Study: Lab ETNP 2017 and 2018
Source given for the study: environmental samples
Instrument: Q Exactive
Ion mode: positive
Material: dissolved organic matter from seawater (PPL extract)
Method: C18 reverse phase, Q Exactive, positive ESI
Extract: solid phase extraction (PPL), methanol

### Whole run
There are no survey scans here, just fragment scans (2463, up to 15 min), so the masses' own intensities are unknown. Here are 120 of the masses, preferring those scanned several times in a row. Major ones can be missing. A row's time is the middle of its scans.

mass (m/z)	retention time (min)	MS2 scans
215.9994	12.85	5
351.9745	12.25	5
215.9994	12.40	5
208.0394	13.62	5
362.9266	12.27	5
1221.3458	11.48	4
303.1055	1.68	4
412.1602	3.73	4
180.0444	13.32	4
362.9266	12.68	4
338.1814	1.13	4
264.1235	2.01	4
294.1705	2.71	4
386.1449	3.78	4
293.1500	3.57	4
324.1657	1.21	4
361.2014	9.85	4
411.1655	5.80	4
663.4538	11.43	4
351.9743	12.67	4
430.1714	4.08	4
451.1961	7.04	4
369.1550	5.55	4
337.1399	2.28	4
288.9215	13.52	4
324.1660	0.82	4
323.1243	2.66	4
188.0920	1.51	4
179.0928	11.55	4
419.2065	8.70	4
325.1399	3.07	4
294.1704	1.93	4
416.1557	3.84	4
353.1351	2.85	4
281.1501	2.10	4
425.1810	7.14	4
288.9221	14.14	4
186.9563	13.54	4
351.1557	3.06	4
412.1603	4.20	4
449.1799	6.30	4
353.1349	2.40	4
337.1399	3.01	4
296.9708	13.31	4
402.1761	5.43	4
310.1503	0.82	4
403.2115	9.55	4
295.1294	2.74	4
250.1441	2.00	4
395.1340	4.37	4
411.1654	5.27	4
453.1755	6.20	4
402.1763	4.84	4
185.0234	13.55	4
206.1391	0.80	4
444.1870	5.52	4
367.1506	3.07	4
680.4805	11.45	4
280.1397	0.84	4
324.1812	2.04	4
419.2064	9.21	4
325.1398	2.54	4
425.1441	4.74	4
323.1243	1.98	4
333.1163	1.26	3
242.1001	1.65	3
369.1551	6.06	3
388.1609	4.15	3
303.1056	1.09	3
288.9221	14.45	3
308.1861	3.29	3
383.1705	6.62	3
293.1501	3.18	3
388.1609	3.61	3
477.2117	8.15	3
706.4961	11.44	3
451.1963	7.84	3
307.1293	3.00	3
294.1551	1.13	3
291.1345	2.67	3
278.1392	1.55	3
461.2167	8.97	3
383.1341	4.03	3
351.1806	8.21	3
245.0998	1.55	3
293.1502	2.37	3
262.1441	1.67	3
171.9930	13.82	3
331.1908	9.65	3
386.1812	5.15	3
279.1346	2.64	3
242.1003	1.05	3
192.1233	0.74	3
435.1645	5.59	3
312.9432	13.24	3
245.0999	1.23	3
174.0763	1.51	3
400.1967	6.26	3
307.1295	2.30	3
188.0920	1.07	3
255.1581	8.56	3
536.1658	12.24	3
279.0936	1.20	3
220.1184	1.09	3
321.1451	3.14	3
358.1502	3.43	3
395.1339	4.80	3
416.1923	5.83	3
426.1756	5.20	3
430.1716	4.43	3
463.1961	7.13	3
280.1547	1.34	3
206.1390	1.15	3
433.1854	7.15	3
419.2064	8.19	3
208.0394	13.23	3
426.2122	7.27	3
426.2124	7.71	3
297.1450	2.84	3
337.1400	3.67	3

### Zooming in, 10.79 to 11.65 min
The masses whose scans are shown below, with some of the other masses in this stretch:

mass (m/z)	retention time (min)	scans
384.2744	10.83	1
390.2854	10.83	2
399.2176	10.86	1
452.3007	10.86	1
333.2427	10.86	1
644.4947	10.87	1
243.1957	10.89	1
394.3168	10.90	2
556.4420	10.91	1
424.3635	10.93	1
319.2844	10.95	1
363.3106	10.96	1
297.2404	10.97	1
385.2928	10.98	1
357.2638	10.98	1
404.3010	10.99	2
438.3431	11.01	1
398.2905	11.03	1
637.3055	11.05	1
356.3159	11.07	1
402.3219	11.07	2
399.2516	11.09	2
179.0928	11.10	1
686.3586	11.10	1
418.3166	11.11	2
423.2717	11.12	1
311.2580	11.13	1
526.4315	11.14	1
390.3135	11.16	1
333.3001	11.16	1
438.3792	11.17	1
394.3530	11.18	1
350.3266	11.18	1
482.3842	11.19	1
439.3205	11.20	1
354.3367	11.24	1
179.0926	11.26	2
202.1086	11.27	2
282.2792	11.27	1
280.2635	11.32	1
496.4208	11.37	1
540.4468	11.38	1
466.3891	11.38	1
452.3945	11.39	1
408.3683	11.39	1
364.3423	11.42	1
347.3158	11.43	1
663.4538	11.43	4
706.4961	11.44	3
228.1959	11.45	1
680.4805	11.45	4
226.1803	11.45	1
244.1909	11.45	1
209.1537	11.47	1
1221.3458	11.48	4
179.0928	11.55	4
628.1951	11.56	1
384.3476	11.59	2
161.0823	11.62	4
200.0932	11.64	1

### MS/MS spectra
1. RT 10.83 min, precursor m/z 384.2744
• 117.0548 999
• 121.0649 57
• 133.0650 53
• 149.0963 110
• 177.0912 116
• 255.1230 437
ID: Ion C21H38NO5+, likely [M+NH4]+ of C21H34O5; structure open. Likely class: Benzene and substituted derivatives.
Candidates for C21H34O5 [M+NH4]+, with the chance of each:
COC(=O)COCCOCCOc1ccc(C(C)(C)CC(C)(C)C)cc1 (in silico): 0.17
not listed: 0.83

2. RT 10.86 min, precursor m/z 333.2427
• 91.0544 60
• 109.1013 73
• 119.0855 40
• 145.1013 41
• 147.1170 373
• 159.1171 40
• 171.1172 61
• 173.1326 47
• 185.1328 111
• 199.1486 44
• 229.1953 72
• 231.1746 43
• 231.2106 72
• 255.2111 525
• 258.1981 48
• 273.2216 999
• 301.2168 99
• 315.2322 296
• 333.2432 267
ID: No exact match. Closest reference: Steviol, C=C1CC23CCC4C(C)(C(=O)O)CCCC4(C)C2CCC1(O)C3 ([M+H]+ 319.2268), shifted by +14.0157 (+CH2). Formula C21H32O3, [M+H]+. Treat the relationship as a lead only.

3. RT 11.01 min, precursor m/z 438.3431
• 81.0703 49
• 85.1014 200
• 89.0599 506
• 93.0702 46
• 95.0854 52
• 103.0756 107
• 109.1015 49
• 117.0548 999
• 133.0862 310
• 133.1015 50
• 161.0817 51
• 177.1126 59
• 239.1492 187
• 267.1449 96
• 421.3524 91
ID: Ion C22H48NO7+, likely [M+NH4]+ of C22H44O7; structure open.
Candidates for C22H44O7 [M+NH4]+, with the chance of each:
CCCCCCCCCCCOCCOCCOCCOCCOCC(=O)OC (in silico): 0.17
not listed: 0.83

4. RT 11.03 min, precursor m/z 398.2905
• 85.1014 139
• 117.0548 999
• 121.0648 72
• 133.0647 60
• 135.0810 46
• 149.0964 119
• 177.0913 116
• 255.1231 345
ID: Ion C22H40NO5+, likely [M+NH4]+ of C22H36O5; structure open. Likely class: Phenol ethers.

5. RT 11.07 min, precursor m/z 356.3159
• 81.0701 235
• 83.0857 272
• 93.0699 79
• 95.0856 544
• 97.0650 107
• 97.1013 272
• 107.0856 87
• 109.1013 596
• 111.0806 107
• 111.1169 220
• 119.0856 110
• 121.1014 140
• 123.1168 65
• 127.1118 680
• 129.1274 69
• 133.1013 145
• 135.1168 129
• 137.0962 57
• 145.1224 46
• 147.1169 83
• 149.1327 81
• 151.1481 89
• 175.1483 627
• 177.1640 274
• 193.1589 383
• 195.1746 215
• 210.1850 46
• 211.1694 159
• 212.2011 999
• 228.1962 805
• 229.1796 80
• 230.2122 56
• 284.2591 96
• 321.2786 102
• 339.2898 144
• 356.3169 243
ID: Composition C21H42NO3+; not identified further.

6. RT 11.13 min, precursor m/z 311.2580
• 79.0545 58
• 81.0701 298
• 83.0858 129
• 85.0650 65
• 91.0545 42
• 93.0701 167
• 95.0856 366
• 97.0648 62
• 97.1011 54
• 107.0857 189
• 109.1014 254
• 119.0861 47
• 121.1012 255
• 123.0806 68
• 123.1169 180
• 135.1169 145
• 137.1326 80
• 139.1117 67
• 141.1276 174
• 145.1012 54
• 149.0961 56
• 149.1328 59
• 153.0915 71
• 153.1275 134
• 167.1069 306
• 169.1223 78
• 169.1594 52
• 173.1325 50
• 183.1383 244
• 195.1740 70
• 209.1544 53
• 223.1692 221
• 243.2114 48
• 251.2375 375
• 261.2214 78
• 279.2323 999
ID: Ion C19H35O3+, likely [M+H]+ of C19H34O3; structure open.

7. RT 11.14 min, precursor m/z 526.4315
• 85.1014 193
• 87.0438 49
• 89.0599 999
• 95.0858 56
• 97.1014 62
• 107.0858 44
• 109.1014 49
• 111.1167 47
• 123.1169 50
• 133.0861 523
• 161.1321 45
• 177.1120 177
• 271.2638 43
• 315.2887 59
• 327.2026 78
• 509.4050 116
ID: Ion C27H60NO8+, likely [M+NH4]+ of C27H56O8; structure open. Likely class: Organooxygen compounds.
Candidates for C27H56O8 [M+NH4]+, with the chance of each:
CCCCCCCCCCCCCOCCOCCOCCOCCOCCOCCOCCO: 0.19
CCCCCCCCCCCC(C)OCCOCCOCCOCCOCCOCCOCCO (in silico): 0.10
not listed: 0.71

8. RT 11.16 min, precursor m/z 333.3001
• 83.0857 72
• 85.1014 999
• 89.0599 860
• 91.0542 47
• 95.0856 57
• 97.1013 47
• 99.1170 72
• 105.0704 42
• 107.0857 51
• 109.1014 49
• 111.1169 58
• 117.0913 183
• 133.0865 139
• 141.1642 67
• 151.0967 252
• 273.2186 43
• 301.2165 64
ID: Composition C19H41O4+; not identified further. Likely class: Organooxygen compounds.

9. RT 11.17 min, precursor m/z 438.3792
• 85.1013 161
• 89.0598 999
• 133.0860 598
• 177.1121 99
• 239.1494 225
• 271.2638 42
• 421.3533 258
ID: Ion C23H52NO6+, likely [M+NH4]+ of C23H48O6; structure open. Likely class: Organooxygen compounds.

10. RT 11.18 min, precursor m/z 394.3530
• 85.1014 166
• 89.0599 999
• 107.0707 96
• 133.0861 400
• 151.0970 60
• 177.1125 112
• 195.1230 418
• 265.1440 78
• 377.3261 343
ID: Ion C21H48NO5+, likely [M+NH4]+ of C21H44O5; structure open.
Candidates for C21H44O5 [M+NH4]+, with the chance of each:
2-[2-[2-(2-tridecoxyethoxy)ethoxy]ethoxy]ethanol, CCCCCCCCCCCCCOCCOCCOCCOCCO: 0.13
2-[2-[2-(2-tridecan-7-yloxyethoxy)ethoxy]ethoxy]ethanol, CCCCCCC(CCCCCC)OCCOCCOCCOCCO: 0.06
CCCCCCCCCCCC(C)OCCOCCOCCOCCO (in silico): 0.04
not listed: 0.77

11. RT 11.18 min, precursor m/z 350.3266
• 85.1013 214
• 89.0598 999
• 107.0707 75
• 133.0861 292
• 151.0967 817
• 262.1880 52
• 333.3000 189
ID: Tentatively 2-[2-(2-tridecoxyethoxy)ethoxy]ethanol, CCCCCCCCCCCCCOCCOCCOCCO or a related isomer (C19H40O4, [M+NH4]+). Likely class: Organooxygen compounds.

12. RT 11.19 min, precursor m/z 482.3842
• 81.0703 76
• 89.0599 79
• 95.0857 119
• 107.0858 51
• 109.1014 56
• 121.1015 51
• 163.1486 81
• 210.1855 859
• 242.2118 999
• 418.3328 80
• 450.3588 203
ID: Composition C28H52NO5+; not identified further.

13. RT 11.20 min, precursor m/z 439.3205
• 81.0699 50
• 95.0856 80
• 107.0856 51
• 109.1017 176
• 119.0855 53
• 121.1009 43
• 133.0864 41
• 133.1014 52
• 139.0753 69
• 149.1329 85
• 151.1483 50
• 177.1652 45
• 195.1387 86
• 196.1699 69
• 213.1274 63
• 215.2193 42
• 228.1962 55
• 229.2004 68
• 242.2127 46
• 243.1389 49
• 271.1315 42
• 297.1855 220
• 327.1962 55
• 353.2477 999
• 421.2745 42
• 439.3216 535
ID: Composition C29H43O3+; not identified further.

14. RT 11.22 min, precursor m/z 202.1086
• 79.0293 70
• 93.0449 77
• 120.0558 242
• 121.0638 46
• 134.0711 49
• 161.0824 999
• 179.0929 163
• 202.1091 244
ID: Composition C10H12N5+; not identified further.

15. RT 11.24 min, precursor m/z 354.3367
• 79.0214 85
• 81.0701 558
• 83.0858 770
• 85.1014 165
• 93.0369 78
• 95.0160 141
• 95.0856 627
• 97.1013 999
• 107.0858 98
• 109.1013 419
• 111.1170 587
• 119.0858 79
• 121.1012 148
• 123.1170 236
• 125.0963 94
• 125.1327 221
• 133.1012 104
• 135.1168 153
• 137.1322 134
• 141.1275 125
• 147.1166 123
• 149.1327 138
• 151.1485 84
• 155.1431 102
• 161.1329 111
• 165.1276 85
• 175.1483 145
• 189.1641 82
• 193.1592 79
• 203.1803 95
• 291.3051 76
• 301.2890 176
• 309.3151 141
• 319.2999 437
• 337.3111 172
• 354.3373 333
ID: Composition C22H44NO2+; not identified further.

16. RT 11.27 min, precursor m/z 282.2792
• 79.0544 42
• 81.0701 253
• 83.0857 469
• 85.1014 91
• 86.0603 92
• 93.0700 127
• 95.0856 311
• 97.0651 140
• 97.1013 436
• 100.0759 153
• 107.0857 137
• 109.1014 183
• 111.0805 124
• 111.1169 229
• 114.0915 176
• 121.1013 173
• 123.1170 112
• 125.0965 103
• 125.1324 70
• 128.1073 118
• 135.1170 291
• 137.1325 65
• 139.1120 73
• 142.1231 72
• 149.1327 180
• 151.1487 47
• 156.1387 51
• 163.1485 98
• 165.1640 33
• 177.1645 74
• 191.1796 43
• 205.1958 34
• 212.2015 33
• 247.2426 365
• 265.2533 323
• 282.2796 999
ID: Composition C18H36NO+; not identified further. Likely class: Fatty Acyls. May be an in-source fragment.

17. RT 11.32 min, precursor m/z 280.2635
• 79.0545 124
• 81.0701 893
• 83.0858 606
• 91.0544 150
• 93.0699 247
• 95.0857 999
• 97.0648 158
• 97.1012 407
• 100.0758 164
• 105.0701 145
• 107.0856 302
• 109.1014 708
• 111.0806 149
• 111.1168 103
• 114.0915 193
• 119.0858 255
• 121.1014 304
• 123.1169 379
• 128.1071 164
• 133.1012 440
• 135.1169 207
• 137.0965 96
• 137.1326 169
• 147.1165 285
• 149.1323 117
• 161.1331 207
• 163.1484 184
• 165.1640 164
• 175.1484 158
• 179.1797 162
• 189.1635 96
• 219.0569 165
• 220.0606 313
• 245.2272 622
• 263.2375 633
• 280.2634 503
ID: Composition C18H34NO+; not identified further.

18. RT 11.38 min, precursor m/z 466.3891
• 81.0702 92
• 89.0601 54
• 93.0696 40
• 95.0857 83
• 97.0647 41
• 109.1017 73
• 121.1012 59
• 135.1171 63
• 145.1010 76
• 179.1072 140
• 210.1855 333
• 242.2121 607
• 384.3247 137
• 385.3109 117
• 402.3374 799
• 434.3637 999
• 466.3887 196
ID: Composition C28H52NO4+; not identified further.

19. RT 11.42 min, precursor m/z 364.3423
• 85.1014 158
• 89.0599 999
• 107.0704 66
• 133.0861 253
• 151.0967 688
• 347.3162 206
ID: Tentatively 2-[2-(2-tetradecoxyethoxy)ethoxy]ethanol, CCCCCCCCCCCCCCOCCOCCOCCO or a related isomer (C20H42O4, [M+NH4]+). Likely class: Organooxygen compounds.

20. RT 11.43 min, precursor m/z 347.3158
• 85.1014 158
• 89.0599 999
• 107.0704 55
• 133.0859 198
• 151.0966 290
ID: Comes out with scan 19, and the two masses fit one molecule, C20H42O4, as [M+NH4]+ there and [M+H]+ here. The ion is then C20H43O4+.

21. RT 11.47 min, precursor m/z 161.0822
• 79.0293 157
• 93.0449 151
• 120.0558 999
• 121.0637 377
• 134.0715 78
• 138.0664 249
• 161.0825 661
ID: Composition C8H9N4+; not identified further.

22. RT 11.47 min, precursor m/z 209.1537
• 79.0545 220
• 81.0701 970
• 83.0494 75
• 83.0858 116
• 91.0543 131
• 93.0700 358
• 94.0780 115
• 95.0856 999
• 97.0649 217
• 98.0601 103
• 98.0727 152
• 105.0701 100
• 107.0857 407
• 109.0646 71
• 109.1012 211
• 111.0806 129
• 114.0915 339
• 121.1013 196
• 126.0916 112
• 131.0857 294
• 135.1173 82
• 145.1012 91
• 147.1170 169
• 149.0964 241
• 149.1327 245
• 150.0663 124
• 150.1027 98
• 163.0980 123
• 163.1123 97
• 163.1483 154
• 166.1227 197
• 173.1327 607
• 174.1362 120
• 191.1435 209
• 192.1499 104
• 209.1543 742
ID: Composition C13H21O2+; not identified further.

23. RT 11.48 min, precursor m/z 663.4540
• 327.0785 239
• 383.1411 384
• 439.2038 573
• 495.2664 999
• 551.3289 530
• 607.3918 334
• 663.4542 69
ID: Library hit: Tris(2,4-di-tert-butylphenyl)phosphate; C42H63O4P; [M+H]+; CC(C)(C)c1ccc(OP(=O)(Oc2ccc(C(C)(C)C)cc2C(C)(C)C)Oc2ccc(C(C)(C)C)cc2C(C)(C)C)c(C(C)(C)C)c1. Isomers are not excluded.

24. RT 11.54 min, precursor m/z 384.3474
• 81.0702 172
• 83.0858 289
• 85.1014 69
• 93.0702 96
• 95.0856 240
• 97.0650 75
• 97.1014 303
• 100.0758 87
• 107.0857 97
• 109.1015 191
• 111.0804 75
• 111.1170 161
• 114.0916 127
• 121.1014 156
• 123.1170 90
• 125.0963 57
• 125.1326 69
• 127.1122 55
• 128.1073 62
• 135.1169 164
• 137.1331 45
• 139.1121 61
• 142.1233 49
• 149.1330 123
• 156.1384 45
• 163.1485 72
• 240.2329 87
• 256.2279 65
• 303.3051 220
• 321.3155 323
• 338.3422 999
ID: Ion C23H46NO3+, likely [M+H]+ of C23H45NO3; structure open.
Candidates for C23H45NO3 [M+H]+, with the chance of each:
23-amino-23-oxotricosanoic acid, NC(=O)CCCCCCCCCCCCCCCCCCCCCC(=O)O: 0.14
not listed: 0.86

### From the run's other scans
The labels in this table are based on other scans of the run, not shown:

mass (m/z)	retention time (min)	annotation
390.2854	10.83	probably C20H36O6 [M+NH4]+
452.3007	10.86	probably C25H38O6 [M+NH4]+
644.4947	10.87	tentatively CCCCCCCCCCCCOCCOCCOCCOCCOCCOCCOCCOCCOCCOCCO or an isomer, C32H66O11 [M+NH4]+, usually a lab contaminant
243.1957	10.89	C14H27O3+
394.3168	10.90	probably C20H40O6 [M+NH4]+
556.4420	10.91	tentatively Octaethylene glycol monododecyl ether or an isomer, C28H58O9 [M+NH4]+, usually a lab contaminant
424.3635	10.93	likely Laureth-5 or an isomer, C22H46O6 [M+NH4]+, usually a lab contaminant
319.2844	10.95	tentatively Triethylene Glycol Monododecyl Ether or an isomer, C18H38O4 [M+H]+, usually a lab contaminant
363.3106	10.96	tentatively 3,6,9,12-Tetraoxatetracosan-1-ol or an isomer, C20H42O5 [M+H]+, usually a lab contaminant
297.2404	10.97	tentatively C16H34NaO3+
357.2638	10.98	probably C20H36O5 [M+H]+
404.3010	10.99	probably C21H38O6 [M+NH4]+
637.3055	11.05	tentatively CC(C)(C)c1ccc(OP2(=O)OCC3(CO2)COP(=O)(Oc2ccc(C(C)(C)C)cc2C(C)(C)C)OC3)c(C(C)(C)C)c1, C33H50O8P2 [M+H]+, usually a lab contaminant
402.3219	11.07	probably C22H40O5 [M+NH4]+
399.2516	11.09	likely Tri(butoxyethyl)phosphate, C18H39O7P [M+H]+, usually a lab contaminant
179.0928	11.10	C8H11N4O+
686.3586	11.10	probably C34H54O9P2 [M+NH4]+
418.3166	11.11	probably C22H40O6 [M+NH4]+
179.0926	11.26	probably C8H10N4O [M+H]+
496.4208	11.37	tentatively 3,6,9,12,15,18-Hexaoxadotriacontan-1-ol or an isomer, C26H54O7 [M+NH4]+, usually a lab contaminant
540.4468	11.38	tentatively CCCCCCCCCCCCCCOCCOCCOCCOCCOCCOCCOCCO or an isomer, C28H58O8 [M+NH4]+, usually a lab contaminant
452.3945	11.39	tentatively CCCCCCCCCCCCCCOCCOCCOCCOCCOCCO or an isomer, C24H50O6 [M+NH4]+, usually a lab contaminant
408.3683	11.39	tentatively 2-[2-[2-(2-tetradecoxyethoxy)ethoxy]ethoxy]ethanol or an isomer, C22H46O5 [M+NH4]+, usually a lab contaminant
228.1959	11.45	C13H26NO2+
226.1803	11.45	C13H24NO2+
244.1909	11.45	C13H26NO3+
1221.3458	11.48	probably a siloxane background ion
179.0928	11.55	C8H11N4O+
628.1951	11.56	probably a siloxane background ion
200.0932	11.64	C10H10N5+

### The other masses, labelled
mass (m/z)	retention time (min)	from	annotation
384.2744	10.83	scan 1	probably C21H34O5 [M+NH4]+
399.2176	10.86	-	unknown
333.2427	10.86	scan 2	probably C21H32O3 [M+H]+
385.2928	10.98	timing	probably [M+Na]+ of the molecule that gives 363.3106 (tentatively 3,6,9,12-Tetraoxatetracosan-1-ol or an isomer), usually a lab contaminant
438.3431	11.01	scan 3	probably C22H44O7 [M+NH4]+
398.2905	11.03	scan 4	probably C22H36O5 [M+NH4]+
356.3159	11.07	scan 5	C21H42NO3+
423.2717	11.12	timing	probably [M+Na]+ of the molecule that gives 418.3166 (C22H40O6)
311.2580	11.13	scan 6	probably C19H34O3 [M+H]+
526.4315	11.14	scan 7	probably C27H56O8 [M+NH4]+
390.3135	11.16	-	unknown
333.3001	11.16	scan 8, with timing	probably [M+H]+ of the molecule that gives 350.3266 (tentatively 2-[2-(2-tridecoxyethoxy)ethoxy]ethanol or an isomer), usually a lab contaminant
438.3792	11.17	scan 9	probably C23H48O6 [M+NH4]+
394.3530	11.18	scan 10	probably C21H44O5 [M+NH4]+
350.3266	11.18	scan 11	tentatively 2-[2-(2-tridecoxyethoxy)ethoxy]ethanol or an isomer, C19H40O4 [M+NH4]+, usually a lab contaminant
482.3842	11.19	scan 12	C28H52NO5+
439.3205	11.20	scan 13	C29H43O3+
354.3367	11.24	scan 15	C22H44NO2+
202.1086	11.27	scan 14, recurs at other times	C10H12N5+ (perhaps background, or a peak's tail)
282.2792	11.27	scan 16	C18H36NO+
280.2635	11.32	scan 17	C18H34NO+
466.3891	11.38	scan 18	C28H52NO4+
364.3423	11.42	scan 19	tentatively 2-[2-(2-tetradecoxyethoxy)ethoxy]ethanol or an isomer, C20H42O4 [M+NH4]+, usually a lab contaminant
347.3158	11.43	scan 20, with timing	probably [M+H]+ of the molecule that gives 364.3423 (tentatively 2-[2-(2-tetradecoxyethoxy)ethoxy]ethanol or an isomer), usually a lab contaminant
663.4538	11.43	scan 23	putatively Tris(2,4-di-tert-butylphenyl)phosphate, C42H63O4P [M+H]+, usually a lab contaminant
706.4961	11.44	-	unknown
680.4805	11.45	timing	probably [M+NH4]+ of the molecule that gives 663.4538 (putatively Tris(2,4-di-tert-butylphenyl)phosphate), usually a lab contaminant
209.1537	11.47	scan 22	C13H21O2+
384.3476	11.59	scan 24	probably C23H45NO3 [M+H]+
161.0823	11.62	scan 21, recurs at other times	C8H9N4+ (perhaps background, or a peak's tail)

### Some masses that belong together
- At 10.96 min, 2 masses probably come from one molecule, tentatively 3,6,9,12-Tetraoxatetracosan-1-ol or an isomer (C20H42O5), usually a lab contaminant: 363.3106 [M+H]+ and 385.2928 [M+Na]+.
- At 11.11 min, 2 masses probably come from one molecule, C22H40O6: 418.3166 [M+NH4]+ and 423.2717 [M+Na]+.
- At 11.18 min, 2 masses probably come from one molecule, tentatively 2-[2-(2-tridecoxyethoxy)ethoxy]ethanol or an isomer (C19H40O4), usually a lab contaminant: 350.3266 [M+NH4]+ and 333.3001 [M+H]+.
- At 11.42 min, 2 masses probably come from one molecule, tentatively 2-[2-(2-tetradecoxyethoxy)ethoxy]ethanol or an isomer (C20H42O4), usually a lab contaminant: 364.3423 [M+NH4]+ and 347.3158 [M+H]+.
- At 11.43 min, 2 masses probably come from one molecule, putatively Tris(2,4-di-tert-butylphenyl)phosphate (C42H63O4P), usually a lab contaminant: 663.4538 [M+H]+ and 680.4805 [M+NH4]+.